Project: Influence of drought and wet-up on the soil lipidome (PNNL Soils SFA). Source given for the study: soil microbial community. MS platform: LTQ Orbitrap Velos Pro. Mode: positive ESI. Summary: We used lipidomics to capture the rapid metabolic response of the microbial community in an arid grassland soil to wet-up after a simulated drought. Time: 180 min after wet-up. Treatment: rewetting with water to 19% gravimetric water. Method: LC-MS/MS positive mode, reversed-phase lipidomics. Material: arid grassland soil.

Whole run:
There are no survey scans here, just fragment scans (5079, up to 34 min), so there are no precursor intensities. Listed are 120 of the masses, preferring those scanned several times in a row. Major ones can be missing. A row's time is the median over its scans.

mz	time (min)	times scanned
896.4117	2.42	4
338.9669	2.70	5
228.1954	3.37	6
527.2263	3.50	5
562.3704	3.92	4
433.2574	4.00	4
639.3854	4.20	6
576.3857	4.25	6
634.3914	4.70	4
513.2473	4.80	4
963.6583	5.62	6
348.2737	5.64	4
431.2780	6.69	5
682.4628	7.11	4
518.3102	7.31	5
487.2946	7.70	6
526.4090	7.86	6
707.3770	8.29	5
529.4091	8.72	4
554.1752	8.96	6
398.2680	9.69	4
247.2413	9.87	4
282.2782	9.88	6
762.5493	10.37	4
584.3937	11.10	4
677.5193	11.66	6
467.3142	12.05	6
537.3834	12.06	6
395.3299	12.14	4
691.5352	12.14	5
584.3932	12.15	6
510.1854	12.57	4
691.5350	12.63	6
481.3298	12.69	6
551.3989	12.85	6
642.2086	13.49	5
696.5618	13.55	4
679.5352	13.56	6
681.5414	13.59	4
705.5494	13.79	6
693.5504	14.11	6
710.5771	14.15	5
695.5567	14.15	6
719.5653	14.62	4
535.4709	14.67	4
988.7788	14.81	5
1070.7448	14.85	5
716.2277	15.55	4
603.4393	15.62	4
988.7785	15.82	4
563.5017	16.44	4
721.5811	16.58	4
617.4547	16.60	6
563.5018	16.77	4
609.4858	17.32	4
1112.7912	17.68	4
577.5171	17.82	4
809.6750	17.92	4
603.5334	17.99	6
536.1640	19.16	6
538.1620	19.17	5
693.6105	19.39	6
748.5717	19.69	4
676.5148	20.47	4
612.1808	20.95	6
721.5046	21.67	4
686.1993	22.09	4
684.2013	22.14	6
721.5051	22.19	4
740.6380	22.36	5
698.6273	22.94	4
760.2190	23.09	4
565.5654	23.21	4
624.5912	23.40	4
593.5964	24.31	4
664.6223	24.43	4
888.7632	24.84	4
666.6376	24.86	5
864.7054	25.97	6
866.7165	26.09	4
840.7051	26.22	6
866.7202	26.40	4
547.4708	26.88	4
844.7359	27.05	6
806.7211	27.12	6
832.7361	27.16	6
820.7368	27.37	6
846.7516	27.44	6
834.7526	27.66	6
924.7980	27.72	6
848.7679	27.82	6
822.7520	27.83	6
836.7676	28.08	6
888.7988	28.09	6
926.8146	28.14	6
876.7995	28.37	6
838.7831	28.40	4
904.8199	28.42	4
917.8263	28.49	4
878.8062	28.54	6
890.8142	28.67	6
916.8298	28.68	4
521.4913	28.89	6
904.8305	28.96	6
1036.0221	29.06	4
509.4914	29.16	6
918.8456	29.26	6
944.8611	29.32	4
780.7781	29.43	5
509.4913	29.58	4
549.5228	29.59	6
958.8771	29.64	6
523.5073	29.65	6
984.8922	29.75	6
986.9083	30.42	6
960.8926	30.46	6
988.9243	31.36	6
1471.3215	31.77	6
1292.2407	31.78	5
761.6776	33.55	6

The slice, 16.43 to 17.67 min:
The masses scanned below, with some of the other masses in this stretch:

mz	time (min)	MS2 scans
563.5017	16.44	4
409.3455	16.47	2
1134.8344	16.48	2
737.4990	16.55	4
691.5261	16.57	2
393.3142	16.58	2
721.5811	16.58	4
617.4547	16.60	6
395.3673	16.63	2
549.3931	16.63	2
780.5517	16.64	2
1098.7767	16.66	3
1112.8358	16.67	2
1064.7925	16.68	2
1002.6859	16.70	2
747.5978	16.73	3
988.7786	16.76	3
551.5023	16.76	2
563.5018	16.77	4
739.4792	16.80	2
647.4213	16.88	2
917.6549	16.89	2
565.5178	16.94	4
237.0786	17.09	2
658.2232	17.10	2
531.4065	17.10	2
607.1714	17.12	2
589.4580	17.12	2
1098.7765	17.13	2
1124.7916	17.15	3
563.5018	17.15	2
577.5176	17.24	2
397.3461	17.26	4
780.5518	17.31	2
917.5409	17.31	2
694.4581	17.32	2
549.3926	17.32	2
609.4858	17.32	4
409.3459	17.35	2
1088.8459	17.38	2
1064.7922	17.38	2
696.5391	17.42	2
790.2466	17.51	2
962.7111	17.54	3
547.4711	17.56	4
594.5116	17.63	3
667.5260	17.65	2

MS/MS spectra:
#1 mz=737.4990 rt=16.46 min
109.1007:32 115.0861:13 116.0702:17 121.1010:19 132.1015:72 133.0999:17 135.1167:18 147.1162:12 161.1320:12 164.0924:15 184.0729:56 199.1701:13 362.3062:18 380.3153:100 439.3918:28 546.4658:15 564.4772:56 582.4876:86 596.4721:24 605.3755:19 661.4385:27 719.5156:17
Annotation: Fragments with one fitting formula: 135.1167 C10H15+, 132.1015 C6H14NO2+, 121.1010 C9H13+, 116.0702 C5H10NO2+, 109.1007 C8H13+.

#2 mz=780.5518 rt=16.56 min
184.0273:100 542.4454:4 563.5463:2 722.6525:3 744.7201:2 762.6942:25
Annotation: Tentative composition C44H79NO8P+. Class: Glycerophospholipids.

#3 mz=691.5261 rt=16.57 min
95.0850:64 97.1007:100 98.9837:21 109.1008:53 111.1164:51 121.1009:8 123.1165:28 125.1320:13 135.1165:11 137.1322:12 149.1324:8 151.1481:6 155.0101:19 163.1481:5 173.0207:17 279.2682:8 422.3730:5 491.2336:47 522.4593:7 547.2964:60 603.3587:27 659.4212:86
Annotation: Fragments with one fitting formula: 123.1165 C9H15+, 111.1164 C8H15+, 109.1008 C8H13+, 97.1007 C7H13+, 95.0850 C7H11+.

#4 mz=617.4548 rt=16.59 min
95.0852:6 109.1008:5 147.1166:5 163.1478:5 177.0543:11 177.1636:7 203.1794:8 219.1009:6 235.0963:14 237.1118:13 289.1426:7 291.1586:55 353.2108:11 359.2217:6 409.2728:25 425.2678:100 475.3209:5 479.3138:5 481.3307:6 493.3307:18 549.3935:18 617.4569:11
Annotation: Precursor loses C5H8 to 549.3935. Ranked ion formulas (unconfirmed): C41H61O4+, score 0.89. Top candidate: [M+H]+ of C41H60O4. Assuming C41H61O4+: fragment formulas: 549.3935 C36H53O4+, 425.2678 C27H37O4+, 409.2728 C27H37O3+, 291.1586 C17H23O4+.

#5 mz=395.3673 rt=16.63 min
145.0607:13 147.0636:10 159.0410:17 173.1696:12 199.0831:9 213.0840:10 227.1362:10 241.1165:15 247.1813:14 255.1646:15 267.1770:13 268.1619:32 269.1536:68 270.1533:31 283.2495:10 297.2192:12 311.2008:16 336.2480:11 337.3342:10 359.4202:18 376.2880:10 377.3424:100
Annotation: Tentative composition C29H47+. A better scan would help confirm this. Much of the strong signal is not assigned to this ion.

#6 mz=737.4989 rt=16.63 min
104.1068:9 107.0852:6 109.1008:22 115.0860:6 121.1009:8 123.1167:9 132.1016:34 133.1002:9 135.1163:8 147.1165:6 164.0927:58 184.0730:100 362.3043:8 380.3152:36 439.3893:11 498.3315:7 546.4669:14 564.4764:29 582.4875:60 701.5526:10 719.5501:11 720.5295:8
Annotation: Fragments with one fitting formula: 164.0927 C7H10N5+, 132.1016 C6H14NO2+, 123.1167 C9H15+, 109.1008 C8H13+, 104.1068 C5H14NO+.

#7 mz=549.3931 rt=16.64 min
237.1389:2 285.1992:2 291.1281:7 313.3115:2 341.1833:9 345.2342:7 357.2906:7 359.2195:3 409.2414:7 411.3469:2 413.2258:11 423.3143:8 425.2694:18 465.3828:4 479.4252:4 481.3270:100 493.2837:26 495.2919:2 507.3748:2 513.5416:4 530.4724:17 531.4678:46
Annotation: Tentative composition C36H53O4+. A better scan would help confirm this.

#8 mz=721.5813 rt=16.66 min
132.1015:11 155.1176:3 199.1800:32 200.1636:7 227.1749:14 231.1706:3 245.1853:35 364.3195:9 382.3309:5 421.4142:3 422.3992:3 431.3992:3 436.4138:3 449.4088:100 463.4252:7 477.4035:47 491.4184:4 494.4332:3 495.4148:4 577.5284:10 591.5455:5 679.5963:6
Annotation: Fragments with one fitting formula: 132.1015 C6H14NO2+. Ranked ion formulas (unconfirmed): C41H77N4O6+, score 0.11.

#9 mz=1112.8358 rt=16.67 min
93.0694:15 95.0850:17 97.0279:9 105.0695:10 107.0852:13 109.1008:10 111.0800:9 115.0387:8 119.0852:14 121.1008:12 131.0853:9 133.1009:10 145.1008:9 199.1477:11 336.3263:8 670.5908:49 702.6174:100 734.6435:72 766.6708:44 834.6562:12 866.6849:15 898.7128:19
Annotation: Fragments with one fitting formula: 121.1008 C9H13+, 119.0852 C9H11+, 107.0852 C8H11+, 95.0850 C7H11+, 93.0694 C7H9+.

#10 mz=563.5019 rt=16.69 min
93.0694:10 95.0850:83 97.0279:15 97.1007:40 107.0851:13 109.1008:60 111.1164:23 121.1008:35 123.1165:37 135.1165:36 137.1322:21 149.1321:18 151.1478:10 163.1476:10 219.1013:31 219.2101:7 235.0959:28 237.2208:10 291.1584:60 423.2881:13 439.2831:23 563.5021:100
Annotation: Assigned product ions: 123.1165 C9H15+, 109.1008 C8H13+, 97.1007 C7H13+, 95.0850 C7H11+. Tentative composition C36H67O4+.

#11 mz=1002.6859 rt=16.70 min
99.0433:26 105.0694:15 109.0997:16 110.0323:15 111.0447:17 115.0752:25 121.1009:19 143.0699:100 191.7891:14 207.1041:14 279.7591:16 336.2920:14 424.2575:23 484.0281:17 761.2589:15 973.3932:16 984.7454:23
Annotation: Fragments with one fitting formula: 143.0699 C7H11O3+, 121.1009 C9H13+, 115.0752 C6H11O2+, 105.0694 C8H9+.

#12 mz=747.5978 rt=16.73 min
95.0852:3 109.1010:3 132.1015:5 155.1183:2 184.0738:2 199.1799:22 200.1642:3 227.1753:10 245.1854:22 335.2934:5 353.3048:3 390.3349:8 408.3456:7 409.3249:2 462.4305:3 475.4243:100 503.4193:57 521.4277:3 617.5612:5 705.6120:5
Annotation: Ranked ion formulas (unconfirmed): C43H79N4O6+, score 0.12.

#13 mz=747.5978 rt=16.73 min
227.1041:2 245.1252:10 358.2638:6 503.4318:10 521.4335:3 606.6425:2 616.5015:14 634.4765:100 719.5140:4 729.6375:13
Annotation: Ranked ion formulas (unconfirmed): C41H84N2O7P+, score 0.47.

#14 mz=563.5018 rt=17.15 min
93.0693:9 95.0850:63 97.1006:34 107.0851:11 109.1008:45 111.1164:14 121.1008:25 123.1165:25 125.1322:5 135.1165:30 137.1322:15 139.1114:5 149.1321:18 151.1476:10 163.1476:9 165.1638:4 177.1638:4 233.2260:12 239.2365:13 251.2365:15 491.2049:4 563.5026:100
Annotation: Ion formula C36H67O4+; adduct and structure open. Class: Glycerolipids.

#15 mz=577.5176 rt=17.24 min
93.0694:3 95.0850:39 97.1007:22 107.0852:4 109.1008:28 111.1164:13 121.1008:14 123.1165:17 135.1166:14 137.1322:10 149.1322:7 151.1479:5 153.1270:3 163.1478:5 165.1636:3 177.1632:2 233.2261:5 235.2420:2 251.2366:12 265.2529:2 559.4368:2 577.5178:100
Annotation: Assigned product ions: 109.1008 C8H13+, 97.1007 C7H13+, 95.0850 C7H11+. Ion formula C37H69O4+; adduct and structure open. Class: Glycerolipids.

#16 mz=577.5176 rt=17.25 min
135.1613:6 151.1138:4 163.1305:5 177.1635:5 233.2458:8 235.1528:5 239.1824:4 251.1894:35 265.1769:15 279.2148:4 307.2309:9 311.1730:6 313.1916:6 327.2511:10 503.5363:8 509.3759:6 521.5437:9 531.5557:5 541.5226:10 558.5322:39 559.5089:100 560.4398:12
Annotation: Precursor loses H2O to 559.5089. Fragments: 559.5089 C37H67O3+, 327.2511 C19H35O4+, 177.1635 C13H21+. Tentative composition C37H69O4+.

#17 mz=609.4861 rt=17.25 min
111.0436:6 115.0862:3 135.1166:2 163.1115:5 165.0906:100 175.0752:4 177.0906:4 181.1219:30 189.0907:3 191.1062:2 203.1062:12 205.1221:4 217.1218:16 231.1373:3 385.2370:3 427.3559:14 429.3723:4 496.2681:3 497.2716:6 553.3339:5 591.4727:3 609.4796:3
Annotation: Fragments: 427.3559 C29H47O2+, 217.1218 C14H17O2+, 181.1219 C11H17O2+, 165.0906 C10H13O2+. Tentative composition C40H65O4+.

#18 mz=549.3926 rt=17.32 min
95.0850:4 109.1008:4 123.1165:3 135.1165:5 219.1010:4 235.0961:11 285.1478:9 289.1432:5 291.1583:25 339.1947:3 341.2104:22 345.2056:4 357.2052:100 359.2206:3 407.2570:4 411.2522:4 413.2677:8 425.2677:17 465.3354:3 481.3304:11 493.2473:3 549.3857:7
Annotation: Fragment formulas: 481.3304 C31H45O4+, 425.2677 C27H37O4+, 357.2052 C22H29O4+, 341.2104 C22H29O3+, 291.1583 C17H23O4+, 235.0961 C13H15O4+. Tentative composition C36H53O4+. Class: Prenol lipids.

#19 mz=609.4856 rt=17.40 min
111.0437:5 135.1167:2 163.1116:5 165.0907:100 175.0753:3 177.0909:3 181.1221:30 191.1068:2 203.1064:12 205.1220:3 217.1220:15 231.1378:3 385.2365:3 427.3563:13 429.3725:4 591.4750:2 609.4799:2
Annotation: Fragment formulas: 427.3563 C29H47O2+, 217.1220 C14H17O2+, 203.1064 C13H15O2+, 181.1221 C11H17O2+, 165.0907 C10H13O2+, 111.0437 C6H7O2+. Tentative composition C40H65O4+.

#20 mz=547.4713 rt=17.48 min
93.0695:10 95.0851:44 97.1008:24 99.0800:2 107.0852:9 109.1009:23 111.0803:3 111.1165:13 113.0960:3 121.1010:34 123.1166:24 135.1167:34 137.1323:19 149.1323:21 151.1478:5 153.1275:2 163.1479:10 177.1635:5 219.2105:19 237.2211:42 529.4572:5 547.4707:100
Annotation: Assigned ions: 237.2211 C16H29O+, 135.1167 C10H15+, 95.0851 C7H11+. Ion formula C35H63O4+; adduct and structure open.

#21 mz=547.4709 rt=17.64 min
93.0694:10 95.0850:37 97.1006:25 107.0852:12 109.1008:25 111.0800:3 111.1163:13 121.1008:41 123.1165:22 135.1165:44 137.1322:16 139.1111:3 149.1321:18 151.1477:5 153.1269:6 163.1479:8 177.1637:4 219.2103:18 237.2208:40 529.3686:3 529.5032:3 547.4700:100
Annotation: Assigned ions: 237.2208 C16H29O+, 135.1165 C10H15+, 121.1008 C9H13+, 109.1008 C8H13+, 97.1006 C7H13+, 95.0850 C7H11+. Ion formula C35H63O4+; adduct and structure open. Class: Glycerolipids.

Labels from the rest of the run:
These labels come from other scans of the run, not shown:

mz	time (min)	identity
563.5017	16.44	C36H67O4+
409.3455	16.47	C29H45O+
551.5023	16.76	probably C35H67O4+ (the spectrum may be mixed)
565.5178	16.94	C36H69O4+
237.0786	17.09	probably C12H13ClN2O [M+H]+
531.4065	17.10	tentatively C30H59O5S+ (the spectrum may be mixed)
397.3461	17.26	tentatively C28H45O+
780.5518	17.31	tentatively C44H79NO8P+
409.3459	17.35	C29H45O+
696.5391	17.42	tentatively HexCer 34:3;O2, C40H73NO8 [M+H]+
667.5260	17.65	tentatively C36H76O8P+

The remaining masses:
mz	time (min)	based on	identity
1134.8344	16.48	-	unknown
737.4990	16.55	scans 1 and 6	unknown
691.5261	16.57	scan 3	unknown
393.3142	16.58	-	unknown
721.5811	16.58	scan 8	unknown
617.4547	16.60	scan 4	unknown
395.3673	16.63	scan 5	tentatively C29H47+ (the spectrum may be mixed)
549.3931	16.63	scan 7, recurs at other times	tentatively C36H53O4+ (perhaps background, or a peak's tail)
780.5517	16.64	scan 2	tentatively C44H79NO8P+
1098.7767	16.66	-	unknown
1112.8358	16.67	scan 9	unknown
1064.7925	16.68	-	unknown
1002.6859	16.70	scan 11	unknown
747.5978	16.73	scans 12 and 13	unknown
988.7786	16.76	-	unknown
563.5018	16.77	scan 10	tentatively C36H67O4+
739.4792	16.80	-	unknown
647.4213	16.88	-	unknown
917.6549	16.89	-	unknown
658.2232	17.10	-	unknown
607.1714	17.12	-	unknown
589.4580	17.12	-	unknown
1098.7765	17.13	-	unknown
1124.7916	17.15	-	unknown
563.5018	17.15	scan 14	C36H67O4+
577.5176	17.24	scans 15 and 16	C37H69O4+
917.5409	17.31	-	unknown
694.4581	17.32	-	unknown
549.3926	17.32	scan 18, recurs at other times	tentatively C36H53O4+ (perhaps background, or a peak's tail)
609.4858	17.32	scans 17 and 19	tentatively C40H65O4+
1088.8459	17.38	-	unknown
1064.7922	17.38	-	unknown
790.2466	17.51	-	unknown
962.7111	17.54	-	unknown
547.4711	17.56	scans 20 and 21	C35H63O4+
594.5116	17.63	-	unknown